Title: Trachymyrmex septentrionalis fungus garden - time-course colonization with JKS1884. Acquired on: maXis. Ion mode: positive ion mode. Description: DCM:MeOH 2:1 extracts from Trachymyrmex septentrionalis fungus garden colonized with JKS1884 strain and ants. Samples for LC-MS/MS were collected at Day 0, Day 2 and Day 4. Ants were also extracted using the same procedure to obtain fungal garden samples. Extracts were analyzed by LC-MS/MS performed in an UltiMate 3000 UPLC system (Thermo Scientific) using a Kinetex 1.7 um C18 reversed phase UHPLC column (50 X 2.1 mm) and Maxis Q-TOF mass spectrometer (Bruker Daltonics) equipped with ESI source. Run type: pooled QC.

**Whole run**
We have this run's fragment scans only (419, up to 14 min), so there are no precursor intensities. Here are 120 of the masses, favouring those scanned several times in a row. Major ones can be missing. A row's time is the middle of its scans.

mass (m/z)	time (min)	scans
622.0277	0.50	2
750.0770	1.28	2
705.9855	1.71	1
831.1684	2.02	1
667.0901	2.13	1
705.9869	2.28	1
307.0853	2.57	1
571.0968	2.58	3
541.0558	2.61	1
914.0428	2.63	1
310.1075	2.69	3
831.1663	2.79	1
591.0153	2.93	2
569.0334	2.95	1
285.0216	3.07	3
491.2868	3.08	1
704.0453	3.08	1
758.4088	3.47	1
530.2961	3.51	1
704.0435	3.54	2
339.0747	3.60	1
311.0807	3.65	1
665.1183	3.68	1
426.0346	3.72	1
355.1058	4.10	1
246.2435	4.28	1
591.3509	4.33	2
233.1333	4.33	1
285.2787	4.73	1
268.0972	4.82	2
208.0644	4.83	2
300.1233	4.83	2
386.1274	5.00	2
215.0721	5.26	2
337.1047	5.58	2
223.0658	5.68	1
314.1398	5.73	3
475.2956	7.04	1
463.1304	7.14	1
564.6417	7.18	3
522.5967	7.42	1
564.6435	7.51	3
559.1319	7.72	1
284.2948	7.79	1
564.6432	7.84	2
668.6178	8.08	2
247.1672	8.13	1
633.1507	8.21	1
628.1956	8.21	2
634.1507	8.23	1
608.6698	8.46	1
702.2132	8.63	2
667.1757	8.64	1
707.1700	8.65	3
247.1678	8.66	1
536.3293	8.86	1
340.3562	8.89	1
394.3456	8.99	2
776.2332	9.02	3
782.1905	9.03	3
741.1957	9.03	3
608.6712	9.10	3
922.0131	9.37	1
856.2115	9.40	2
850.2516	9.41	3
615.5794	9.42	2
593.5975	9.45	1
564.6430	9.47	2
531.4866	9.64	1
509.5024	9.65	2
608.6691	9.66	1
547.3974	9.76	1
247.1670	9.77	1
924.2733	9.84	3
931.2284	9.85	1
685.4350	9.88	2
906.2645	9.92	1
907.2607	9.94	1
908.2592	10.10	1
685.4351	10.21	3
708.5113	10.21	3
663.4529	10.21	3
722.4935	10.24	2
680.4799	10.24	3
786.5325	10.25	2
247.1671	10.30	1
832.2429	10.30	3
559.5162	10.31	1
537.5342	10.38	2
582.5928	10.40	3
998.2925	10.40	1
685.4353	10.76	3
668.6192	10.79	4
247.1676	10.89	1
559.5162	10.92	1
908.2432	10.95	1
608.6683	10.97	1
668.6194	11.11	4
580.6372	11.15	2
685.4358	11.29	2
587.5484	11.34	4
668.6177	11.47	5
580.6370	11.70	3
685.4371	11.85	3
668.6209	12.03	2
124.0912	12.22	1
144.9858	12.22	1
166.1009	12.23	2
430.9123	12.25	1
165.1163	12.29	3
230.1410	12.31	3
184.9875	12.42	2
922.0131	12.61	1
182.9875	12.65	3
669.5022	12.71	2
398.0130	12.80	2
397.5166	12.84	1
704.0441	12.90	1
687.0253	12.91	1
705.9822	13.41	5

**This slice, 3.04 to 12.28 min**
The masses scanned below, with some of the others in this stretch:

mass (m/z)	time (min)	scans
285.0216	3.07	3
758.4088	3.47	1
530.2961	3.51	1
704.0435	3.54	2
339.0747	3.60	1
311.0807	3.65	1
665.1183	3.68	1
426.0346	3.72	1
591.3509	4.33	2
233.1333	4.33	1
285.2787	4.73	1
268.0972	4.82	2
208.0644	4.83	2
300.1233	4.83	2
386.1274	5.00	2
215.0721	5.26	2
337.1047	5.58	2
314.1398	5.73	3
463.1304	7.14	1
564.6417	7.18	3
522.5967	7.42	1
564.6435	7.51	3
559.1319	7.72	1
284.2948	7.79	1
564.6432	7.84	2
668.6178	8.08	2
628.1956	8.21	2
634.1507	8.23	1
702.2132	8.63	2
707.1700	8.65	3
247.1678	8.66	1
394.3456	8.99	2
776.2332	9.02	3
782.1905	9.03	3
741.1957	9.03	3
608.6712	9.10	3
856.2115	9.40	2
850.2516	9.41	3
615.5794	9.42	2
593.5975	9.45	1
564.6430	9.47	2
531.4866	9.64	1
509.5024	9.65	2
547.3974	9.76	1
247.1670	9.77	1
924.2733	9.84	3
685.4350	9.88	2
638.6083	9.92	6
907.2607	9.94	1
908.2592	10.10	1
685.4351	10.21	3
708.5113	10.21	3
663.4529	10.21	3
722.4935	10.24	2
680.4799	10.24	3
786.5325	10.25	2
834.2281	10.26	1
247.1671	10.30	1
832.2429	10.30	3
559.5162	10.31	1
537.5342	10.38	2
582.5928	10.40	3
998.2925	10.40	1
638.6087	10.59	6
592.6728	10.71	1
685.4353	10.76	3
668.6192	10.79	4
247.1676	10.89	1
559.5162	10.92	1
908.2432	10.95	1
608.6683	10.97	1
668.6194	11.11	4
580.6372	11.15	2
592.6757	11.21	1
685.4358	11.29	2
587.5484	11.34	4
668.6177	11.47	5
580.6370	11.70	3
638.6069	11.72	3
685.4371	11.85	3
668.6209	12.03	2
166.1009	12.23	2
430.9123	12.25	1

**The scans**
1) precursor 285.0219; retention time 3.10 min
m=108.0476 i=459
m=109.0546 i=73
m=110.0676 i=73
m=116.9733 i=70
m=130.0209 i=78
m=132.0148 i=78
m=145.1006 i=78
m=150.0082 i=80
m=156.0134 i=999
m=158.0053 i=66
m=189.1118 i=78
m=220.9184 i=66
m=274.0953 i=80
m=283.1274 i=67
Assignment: Best ion formula, uncertain: C10H10ClN4O2S+.

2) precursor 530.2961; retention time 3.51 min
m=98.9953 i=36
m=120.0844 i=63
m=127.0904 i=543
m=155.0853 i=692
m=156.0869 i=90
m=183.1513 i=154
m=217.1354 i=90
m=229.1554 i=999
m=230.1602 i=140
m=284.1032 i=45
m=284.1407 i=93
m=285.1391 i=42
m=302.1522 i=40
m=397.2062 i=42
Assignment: C27H40N5O6+; most likely C27H39N5O6 as [M+H]+. No structure assigned. Class: Polypeptides.
Ranked candidates for C27H39N5O6 [M+H]+: CCC(C)C(NC(=O)C1CCCN1C(=O)C(Cc1ccccc1)NC(=O)C1CCCN1C(=O)CN)C(=O)O: 0.49; CC(C)CC(NC(=O)C1CCCN1C(=O)C(Cc1ccccc1)NC(=O)C1CCCN1C(=O)CN)C(=O)O: 0.21; other: 0.30
Annotated peaks: 397.2062 C25H25N4O+; 302.1522 C16H20N3O3+; 285.1391 C20H17N2+; 284.1407 C16H18N3O2+; 284.1032 C15H14N3O3+; 229.1554 C11H21N2O3+; 217.1354 C13H17N2O+; 183.1513 C10H19N2O+; 155.0853 C12H11+

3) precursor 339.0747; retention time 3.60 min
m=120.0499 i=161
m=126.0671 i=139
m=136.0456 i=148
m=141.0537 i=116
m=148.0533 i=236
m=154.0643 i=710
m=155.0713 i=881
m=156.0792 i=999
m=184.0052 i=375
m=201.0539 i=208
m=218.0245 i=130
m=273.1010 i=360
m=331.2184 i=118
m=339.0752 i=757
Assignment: C13H15N4O5S+; most likely C13H14N4O5S as [M+H]+. No structure assigned.
Ranked candidates for C13H14N4O5S [M+H]+: COc1cc(NS(=O)(=O)c2ccc(NC=O)cc2)nc(OC)n1: 0.49; COc1cc(OC)nc(NS(=O)(=O)c2ccc(NC=O)cc2)n1 (in silico): 0.06; other: 0.45
Annotated peaks: 339.0752 precursor; 273.1010 C13H13N4O3+ loss of H2O2S; 218.0245 C6H8N3O4S+; 184.0052 C5H4N4O2S+•; 155.0713 C8H11O3+; 148.0533 C9H8O2+•; 141.0537 C5H7N3O2+•; 126.0671 C5H8N3O+

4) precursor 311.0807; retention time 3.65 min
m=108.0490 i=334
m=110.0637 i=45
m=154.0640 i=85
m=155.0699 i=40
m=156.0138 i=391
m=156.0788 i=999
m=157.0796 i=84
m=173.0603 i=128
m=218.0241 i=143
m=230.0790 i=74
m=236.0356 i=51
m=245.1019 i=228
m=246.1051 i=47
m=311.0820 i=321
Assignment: [M+H]+ of C12H14N4O4S, probably Sulfadimethoxine, COc1cc(NS(=O)(=O)c2ccc(N)cc2)nc(OC)n1. Class: Benzene and substituted derivatives.
Ranked candidates for C12H14N4O4S [M+H]+: Sulfadimethoxine, COc1cc(NS(=O)(=O)c2ccc(N)cc2)nc(OC)n1: 0.78; sulphamoprine, COc1cc(OC)nc(NS(=O)(=O)c2ccc(N)cc2)n1: 0.09; Sulfadoxine, COc1ncnc(NS(=O)(=O)c2ccc(N)cc2)c1OC: 0.05; other: 0.08
Annotated peaks: 311.0820 precursor; 218.0241 C6H8N3O4S+ from *S(=O)(=O)Nc1cc(OC)nc(OC)n1; 108.0490 C3H10NOS+

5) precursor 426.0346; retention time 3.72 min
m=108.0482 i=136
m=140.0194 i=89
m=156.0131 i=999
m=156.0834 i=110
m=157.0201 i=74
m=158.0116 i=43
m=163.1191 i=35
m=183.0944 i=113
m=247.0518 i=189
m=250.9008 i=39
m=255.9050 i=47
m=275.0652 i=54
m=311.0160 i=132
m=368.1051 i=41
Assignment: C15H16N5O4S3+; most likely C15H15N5O4S3 as [M+H]+. No structure assigned.
Ranked candidates for C15H15N5O4S3 [M+H]+: Cc1nnc(NS(=O)(=O)c2ccc(NS(=O)(=O)c3ccc(N)cc3)cc2)s1 (in silico): 0.23; other: 0.77
Annotated peaks: 311.0160 C12H11N2O4S2+; 247.0518 C7H11N4O4S+; 156.0131 C6H6NO2S+; 108.0482 C3H10NOS+

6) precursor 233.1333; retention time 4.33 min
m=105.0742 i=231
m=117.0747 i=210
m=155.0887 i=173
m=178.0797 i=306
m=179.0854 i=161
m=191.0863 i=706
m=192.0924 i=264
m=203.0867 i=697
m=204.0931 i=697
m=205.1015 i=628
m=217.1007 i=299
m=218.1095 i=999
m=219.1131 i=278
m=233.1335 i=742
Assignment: Composition C18H17+; not identified further. Class: Dibenzocycloheptenes.
Annotated peaks: 233.1335 precursor; 218.1095 C17H14+•; 205.1015 C16H13+ loss of C2H4; 204.0931 C16H12+•; 203.0867 C16H11+ loss of C2H6; 191.0863 C15H11+ loss of C3H6; 179.0854 C14H11+ loss of C4H6; 178.0797 C14H10+•

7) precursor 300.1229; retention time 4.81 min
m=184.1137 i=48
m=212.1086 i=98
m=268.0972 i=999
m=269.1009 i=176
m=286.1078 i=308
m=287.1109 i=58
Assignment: C17H18NO4+; most likely C17H17NO4 as [M+H]+. No structure assigned. Class: Coumarins and derivatives.
Ranked candidates for C17H17NO4 [M+H]+: COC(=O)c1cc2cc3c4c(c2oc1=O)CCCN4CCC3 (in silico): 0.20; other: 0.80
Annotated peaks: 286.1078 C16H16NO4+ loss of CH2; 268.0972 C16H14NO3+ loss of CH4O; 212.1086 C14H14NO+ loss of C3H4O3; 184.1137 C13H14N+

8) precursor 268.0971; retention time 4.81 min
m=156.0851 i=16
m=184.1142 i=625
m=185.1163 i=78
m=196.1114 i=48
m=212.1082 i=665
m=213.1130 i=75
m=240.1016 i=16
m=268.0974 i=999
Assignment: Composition C16H14NO3+; not identified further. Class: Coumarins and derivatives.
Annotated peaks: 268.0974 precursor; 212.1082 C14H14NO+ loss of C2O2; 184.1142 C13H14N+ loss of C3O3

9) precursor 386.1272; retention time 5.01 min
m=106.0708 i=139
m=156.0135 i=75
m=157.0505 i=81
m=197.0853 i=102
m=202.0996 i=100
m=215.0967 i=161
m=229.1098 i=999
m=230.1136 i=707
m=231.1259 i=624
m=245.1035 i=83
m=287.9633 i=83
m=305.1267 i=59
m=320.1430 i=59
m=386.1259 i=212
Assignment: C18H20N5O3S+; most likely C18H19N5O3S as [M+H]+. No structure assigned.
Ranked candidates for C18H19N5O3S [M+H]+: Nc1ccc(S(=O)(=O)Nc2nc3ccccc3nc2N2CCOCC2)cc1: 0.29; other: 0.71
Annotated peaks: 386.1259 precursor; 245.1035 C12H13N4O2+; 231.1259 C12H15N4O+; 230.1136 C15H18S+•; 229.1098 C12H13N4O+; 215.0967 C8H15N4OS+; 197.0853 C8H13N4S+

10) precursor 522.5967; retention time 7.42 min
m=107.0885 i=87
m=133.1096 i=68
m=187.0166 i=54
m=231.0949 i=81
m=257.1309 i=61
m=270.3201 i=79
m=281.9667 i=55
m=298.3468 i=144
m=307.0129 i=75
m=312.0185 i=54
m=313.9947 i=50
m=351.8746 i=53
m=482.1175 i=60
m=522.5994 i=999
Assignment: Composition C36H76N+; not identified further.

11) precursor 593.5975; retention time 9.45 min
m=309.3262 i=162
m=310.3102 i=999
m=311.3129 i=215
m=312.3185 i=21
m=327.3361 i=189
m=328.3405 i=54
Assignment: Likely CCCCCCCCCCCCCCCCCC(=O)NCCNC(=O)CCCCCCCCCCCCCCCCC or a close isomer (C38H76N2O2, [M+H]+).
Annotated peaks: 310.3102 C20H40NO+; 309.3262 C20H41N2+

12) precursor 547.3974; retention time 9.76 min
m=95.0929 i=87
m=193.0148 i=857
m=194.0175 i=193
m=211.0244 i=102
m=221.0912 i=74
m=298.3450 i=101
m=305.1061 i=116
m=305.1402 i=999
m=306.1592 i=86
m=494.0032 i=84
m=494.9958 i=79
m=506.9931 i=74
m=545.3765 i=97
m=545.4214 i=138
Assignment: C33H55O6+; most likely C33H54O6 as [M+H]+. No structure assigned.
Ranked candidates for C33H54O6 [M+H]+: trioctyl benzene-1,2,4-tricarboxylate, CCCCCCCCOC(=O)c1ccc(C(=O)OCCCCCCCC)c(C(=O)OCCCCCCCC)c1: 0.36; Tris(2-ethylhexyl)trimellitate, CCCCC(CC)COC(=O)c1ccc(C(=O)OCC(CC)CCCC)c(C(=O)OCC(CC)CCCC)c1: 0.29; other: 0.35
Annotated peaks: 305.1402 C17H21O5+; 211.0244 C9H7O6+; 193.0148 C9H5O5+

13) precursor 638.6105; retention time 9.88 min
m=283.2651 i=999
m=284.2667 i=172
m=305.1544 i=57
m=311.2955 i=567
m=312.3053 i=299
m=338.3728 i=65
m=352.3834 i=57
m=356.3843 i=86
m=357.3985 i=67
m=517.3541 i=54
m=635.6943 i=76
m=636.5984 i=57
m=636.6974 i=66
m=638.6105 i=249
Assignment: Best ion formula, uncertain: C40H80NO4+.
Annotated peaks: 638.6105 precursor; 311.2955 C20H39O2+; 283.2651 C18H35O2+

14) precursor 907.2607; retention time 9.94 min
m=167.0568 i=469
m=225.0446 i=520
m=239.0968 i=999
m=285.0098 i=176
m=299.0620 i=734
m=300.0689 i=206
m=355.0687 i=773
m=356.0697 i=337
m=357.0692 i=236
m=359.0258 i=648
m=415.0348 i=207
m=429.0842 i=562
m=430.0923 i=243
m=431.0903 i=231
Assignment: Reads as siloxane background ion.

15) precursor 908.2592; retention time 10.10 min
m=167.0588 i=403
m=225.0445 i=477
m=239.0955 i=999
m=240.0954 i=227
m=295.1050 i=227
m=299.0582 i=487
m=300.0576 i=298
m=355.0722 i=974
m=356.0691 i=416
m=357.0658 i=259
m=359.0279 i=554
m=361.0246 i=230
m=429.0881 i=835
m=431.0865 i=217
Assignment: Reads as siloxane background ion.

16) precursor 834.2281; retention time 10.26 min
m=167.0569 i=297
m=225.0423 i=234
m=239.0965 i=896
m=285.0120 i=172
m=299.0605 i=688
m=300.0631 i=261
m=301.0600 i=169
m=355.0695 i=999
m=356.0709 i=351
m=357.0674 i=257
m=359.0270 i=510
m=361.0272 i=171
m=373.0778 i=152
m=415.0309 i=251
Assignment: Reads as siloxane background ion.

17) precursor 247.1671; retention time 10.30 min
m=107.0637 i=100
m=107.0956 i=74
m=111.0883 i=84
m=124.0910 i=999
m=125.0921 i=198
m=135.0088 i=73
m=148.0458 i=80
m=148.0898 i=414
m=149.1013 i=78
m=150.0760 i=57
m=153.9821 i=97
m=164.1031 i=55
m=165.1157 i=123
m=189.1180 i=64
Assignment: Best ion formula, uncertain: C12H19N6+. The call may need more than this one scan. Much of the strong signal is not assigned to this ion.

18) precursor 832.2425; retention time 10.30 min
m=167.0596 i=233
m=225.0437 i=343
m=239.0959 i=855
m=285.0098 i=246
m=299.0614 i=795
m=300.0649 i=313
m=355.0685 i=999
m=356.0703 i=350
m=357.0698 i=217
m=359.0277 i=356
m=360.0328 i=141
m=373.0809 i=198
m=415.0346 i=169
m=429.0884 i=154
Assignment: Reads as siloxane background ion.

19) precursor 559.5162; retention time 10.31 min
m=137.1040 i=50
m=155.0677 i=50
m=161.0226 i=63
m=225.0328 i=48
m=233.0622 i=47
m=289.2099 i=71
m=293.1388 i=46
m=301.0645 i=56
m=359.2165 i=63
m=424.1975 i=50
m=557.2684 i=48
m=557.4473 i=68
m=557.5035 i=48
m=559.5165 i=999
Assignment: Composition C34H68N2NaO2+; not identified further. Another ion of the same compound would help confirm this.

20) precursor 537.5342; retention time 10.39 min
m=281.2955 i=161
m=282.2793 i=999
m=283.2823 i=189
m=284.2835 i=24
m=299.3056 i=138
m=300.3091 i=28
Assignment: [M+H]+ of C34H68N2O2; a weak lead is N-[2-(hexadecanoylamino)ethyl]hexadecanamide, CCCCCCCCCCCCCCCC(=O)NCCNC(=O)CCCCCCCCCCCCCCC or something close to it. Class: Fatty Acyls.
Annotated peaks: 299.3056 C18H39N2O+; 282.2793 C18H36NO+; 281.2955 C18H37N2+

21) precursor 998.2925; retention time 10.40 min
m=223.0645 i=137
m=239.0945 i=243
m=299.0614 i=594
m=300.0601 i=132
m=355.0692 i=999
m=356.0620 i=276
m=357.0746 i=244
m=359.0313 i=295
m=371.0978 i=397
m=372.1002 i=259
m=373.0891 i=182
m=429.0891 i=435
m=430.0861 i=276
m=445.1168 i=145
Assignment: Reads as siloxane background ion.

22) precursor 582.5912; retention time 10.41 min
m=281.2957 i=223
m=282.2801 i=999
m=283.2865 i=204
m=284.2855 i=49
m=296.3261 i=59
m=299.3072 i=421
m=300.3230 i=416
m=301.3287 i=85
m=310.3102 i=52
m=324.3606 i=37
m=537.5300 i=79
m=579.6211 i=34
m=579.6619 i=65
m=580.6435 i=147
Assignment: Best ion formula, uncertain: C36H76N3O2+.
Ranked candidates for C36H72N2O2 [M+NH4]+: N-[2-(hexadecanoylamino)ethyl]octadecanamide, CCCCCCCCCCCCCCCCCC(=O)NCCNC(=O)CCCCCCCCCCCCCCC: 0.48; other: 0.52
Annotated peaks: 310.3102 C20H40NO+; 299.3072 C18H39N2O+; 282.2801 C18H36NO+; 281.2957 C18H37N2+

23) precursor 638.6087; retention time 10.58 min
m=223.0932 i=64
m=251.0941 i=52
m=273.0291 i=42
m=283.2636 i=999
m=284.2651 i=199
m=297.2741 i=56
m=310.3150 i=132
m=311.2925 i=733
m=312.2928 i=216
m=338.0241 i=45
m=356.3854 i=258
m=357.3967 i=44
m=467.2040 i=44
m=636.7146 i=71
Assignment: Best ion formula, uncertain: C40H80NO4+. This scan alone may not settle the call.

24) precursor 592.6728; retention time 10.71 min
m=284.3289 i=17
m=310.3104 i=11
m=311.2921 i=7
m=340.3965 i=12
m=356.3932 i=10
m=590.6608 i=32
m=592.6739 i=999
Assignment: Best ion formula, uncertain: C41H86N+.

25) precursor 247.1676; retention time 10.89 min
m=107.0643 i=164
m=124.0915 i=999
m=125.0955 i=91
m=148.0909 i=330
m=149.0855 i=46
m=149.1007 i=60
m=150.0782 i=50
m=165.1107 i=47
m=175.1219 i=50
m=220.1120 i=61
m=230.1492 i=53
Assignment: Best ion formula, uncertain: C12H19N6+. The call may need more than this one scan. Much of the strong signal is not assigned to this ion.

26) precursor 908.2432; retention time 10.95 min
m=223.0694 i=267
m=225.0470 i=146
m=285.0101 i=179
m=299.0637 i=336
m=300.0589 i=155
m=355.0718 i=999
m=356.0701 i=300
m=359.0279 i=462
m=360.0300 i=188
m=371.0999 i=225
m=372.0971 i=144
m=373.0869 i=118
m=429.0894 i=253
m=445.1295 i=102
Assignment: Reads as siloxane background ion.

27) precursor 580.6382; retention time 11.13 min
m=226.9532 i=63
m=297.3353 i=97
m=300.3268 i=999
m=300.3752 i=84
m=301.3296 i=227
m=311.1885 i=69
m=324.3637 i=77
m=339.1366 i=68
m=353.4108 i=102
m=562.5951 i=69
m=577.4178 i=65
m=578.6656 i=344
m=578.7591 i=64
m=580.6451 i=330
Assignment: Best ion formula, uncertain: C39H82NO+.
Annotated peaks: 580.6451 precursor; 324.3637 C22H46N+; 300.3268 C19H42NO+

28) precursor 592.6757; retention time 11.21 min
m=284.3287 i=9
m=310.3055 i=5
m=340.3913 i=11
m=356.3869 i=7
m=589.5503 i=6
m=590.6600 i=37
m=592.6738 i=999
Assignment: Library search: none. Tentative formulas, best first: C41H86N+ 0.12.

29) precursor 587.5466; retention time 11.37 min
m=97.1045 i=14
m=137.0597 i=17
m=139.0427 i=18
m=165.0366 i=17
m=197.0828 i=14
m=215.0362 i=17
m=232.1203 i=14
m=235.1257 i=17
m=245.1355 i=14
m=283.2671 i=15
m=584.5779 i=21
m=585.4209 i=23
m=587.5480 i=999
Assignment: Best ion formula, uncertain: C36H72N2NaO2+. Another ion of the same compound would help confirm this.

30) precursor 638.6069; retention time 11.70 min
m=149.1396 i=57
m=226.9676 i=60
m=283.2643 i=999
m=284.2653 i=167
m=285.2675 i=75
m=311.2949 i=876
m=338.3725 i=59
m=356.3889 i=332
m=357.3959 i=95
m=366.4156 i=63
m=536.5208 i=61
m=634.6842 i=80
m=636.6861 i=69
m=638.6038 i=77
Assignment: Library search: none. Tentative formulas, best first: C40H80NO4+ 0.73. Assuming C40H80NO4+: assigned product ions: 536.5208 C38H66N+, 356.3889 C23H50NO+, 311.2949 C20H39O2+, 283.2643 C18H35O2+.

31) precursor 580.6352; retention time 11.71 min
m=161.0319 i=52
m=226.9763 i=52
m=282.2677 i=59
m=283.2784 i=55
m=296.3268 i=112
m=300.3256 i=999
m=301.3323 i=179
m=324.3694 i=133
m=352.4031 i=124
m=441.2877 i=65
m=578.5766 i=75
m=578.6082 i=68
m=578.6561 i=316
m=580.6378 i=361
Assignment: Best ion formula, uncertain: C39H82NO+. This scan alone may not settle the call.
Annotated peaks: 580.6378 precursor; 300.3256 C19H42NO+

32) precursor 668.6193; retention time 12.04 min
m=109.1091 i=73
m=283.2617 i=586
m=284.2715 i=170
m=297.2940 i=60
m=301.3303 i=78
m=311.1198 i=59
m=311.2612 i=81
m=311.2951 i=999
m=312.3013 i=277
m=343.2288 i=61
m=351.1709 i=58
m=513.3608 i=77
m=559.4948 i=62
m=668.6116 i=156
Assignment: Best ion formula, uncertain: C41H82NO5+.
Annotated peaks: 311.2951 C20H39O2+; 311.2612 C19H35O3+

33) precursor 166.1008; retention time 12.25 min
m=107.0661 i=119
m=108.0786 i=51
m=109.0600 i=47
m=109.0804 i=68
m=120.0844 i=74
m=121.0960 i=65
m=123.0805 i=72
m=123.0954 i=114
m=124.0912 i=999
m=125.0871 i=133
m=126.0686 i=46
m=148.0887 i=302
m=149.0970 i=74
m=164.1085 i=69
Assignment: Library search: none. No formula scored well. Losses from the precursor: C2H2O to 124.0912, HNCO to 123.0954.

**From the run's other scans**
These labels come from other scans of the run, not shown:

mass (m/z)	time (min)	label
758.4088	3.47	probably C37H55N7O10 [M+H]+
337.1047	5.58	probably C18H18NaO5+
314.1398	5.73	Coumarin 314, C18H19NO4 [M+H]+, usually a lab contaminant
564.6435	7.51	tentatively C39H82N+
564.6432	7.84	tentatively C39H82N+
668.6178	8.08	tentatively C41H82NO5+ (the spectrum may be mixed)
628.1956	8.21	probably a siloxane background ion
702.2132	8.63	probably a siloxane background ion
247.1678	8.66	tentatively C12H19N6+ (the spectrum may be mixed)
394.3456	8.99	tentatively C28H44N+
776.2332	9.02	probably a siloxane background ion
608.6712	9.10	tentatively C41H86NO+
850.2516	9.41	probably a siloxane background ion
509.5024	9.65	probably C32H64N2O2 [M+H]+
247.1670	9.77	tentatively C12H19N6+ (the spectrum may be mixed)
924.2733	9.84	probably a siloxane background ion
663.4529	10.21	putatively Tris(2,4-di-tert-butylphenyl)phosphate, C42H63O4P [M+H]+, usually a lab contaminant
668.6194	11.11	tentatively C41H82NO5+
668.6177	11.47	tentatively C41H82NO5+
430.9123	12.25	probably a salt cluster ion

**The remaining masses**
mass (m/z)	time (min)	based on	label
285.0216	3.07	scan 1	tentatively C10H10ClN4O2S+
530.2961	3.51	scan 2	probably C27H39N5O6 [M+H]+
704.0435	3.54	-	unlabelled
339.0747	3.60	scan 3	probably C13H14N4O5S [M+H]+
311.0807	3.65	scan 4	likely Sulfadimethoxine, C12H14N4O4S [M+H]+, often an added standard
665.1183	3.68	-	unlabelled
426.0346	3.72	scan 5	probably C15H15N5O4S3 [M+H]+
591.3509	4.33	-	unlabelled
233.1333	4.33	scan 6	C18H17+
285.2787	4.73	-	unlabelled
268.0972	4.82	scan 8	C16H14NO3+
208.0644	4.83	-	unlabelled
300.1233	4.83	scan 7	probably C17H17NO4 [M+H]+
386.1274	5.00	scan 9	probably C18H19N5O3S [M+H]+
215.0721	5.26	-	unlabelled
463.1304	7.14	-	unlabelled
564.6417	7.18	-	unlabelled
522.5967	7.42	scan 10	probably C36H76N+
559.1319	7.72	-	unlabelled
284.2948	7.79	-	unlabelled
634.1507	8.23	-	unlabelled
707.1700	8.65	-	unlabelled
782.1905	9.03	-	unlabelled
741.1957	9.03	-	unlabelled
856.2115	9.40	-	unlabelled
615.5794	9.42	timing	probably [M+Na]+ of the molecule that gives 593.5975 (C38H76N2O2), usually a lab contaminant
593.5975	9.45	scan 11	likely CCCCCCCCCCCCCCCCCC(=O)NCCNC(=O)CCCCCCCCCCCCCCCCC or an isomer, C38H76N2O2 [M+H]+, usually a lab contaminant
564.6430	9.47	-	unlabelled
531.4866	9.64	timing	probably [M+Na]+ of the molecule that gives 509.5024 (C32H64N2O2)
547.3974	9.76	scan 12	probably C33H54O6 [M+H]+
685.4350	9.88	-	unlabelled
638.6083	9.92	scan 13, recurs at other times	tentatively C40H80NO4+ (perhaps background, or a peak's tail)
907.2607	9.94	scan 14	probably a siloxane background ion
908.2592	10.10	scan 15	probably a siloxane background ion
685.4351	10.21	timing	probably [M+Na]+ of the molecule that gives 663.4529 (putatively Tris(2,4-di-tert-butylphenyl)phosphate), usually a lab contaminant
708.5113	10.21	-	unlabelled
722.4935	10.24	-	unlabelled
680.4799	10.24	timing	probably [M+NH4]+ of the molecule that gives 663.4529 (putatively Tris(2,4-di-tert-butylphenyl)phosphate), usually a lab contaminant
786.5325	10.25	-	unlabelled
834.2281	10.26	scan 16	probably a siloxane background ion
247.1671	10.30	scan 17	tentatively C12H19N6+ (the spectrum may be mixed)
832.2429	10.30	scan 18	probably a siloxane background ion
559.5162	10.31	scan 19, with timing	probably [M+Na]+ of the molecule that gives 537.5342 (tentatively N-[2-(hexadecanoylamino)ethyl]hexadecanamide or an isomer), usually a lab contaminant
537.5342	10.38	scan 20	tentatively N-[2-(hexadecanoylamino)ethyl]hexadecanamide or an isomer, C34H68N2O2 [M+H]+, usually a lab contaminant
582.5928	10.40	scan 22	tentatively C36H76N3O2+
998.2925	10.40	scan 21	probably a siloxane background ion
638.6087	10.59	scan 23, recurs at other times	tentatively C40H80NO4+ (perhaps background, or a peak's tail)
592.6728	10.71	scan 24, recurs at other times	tentatively C41H86N+ (perhaps background, or a peak's tail)
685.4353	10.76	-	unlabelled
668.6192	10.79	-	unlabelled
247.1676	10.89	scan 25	tentatively C12H19N6+ (the spectrum may be mixed)
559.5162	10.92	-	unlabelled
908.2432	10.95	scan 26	probably a siloxane background ion
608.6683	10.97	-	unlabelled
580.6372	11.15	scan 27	tentatively C39H82NO+
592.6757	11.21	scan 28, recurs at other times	unlabelled (perhaps background, or a peak's tail)
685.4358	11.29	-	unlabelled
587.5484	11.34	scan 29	tentatively C36H72N2NaO2+
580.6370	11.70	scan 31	tentatively C39H82NO+
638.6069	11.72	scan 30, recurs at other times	unlabelled (perhaps background, or a peak's tail)
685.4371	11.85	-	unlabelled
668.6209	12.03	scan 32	tentatively C41H82NO5+
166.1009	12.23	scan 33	unlabelled

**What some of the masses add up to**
- At 9.45 min, 2 masses probably come from one molecule, likely CCCCCCCCCCCCCCCCCC(=O)NCCNC(=O)CCCCCCCCCCCCCCCCC or an isomer (C38H76N2O2), usually a lab contaminant: 593.5975 [M+H]+ and 615.5794 [M+Na]+.
- At 9.65 min, 2 masses probably come from one molecule, C32H64N2O2: 509.5024 [M+H]+ and 531.4866 [M+Na]+.
- At 10.21 min, 3 masses probably come from one molecule, putatively Tris(2,4-di-tert-butylphenyl)phosphate (C42H63O4P), usually a lab contaminant: 663.4529 [M+H]+, 685.4351 [M+Na]+ and 680.4799 [M+NH4]+.
- At 10.38 min, 2 masses probably come from one molecule, tentatively N-[2-(hexadecanoylamino)ethyl]hexadecanamide or an isomer (C34H68N2O2), usually a lab contaminant: 537.5342 [M+H]+ and 559.5162 [M+Na]+.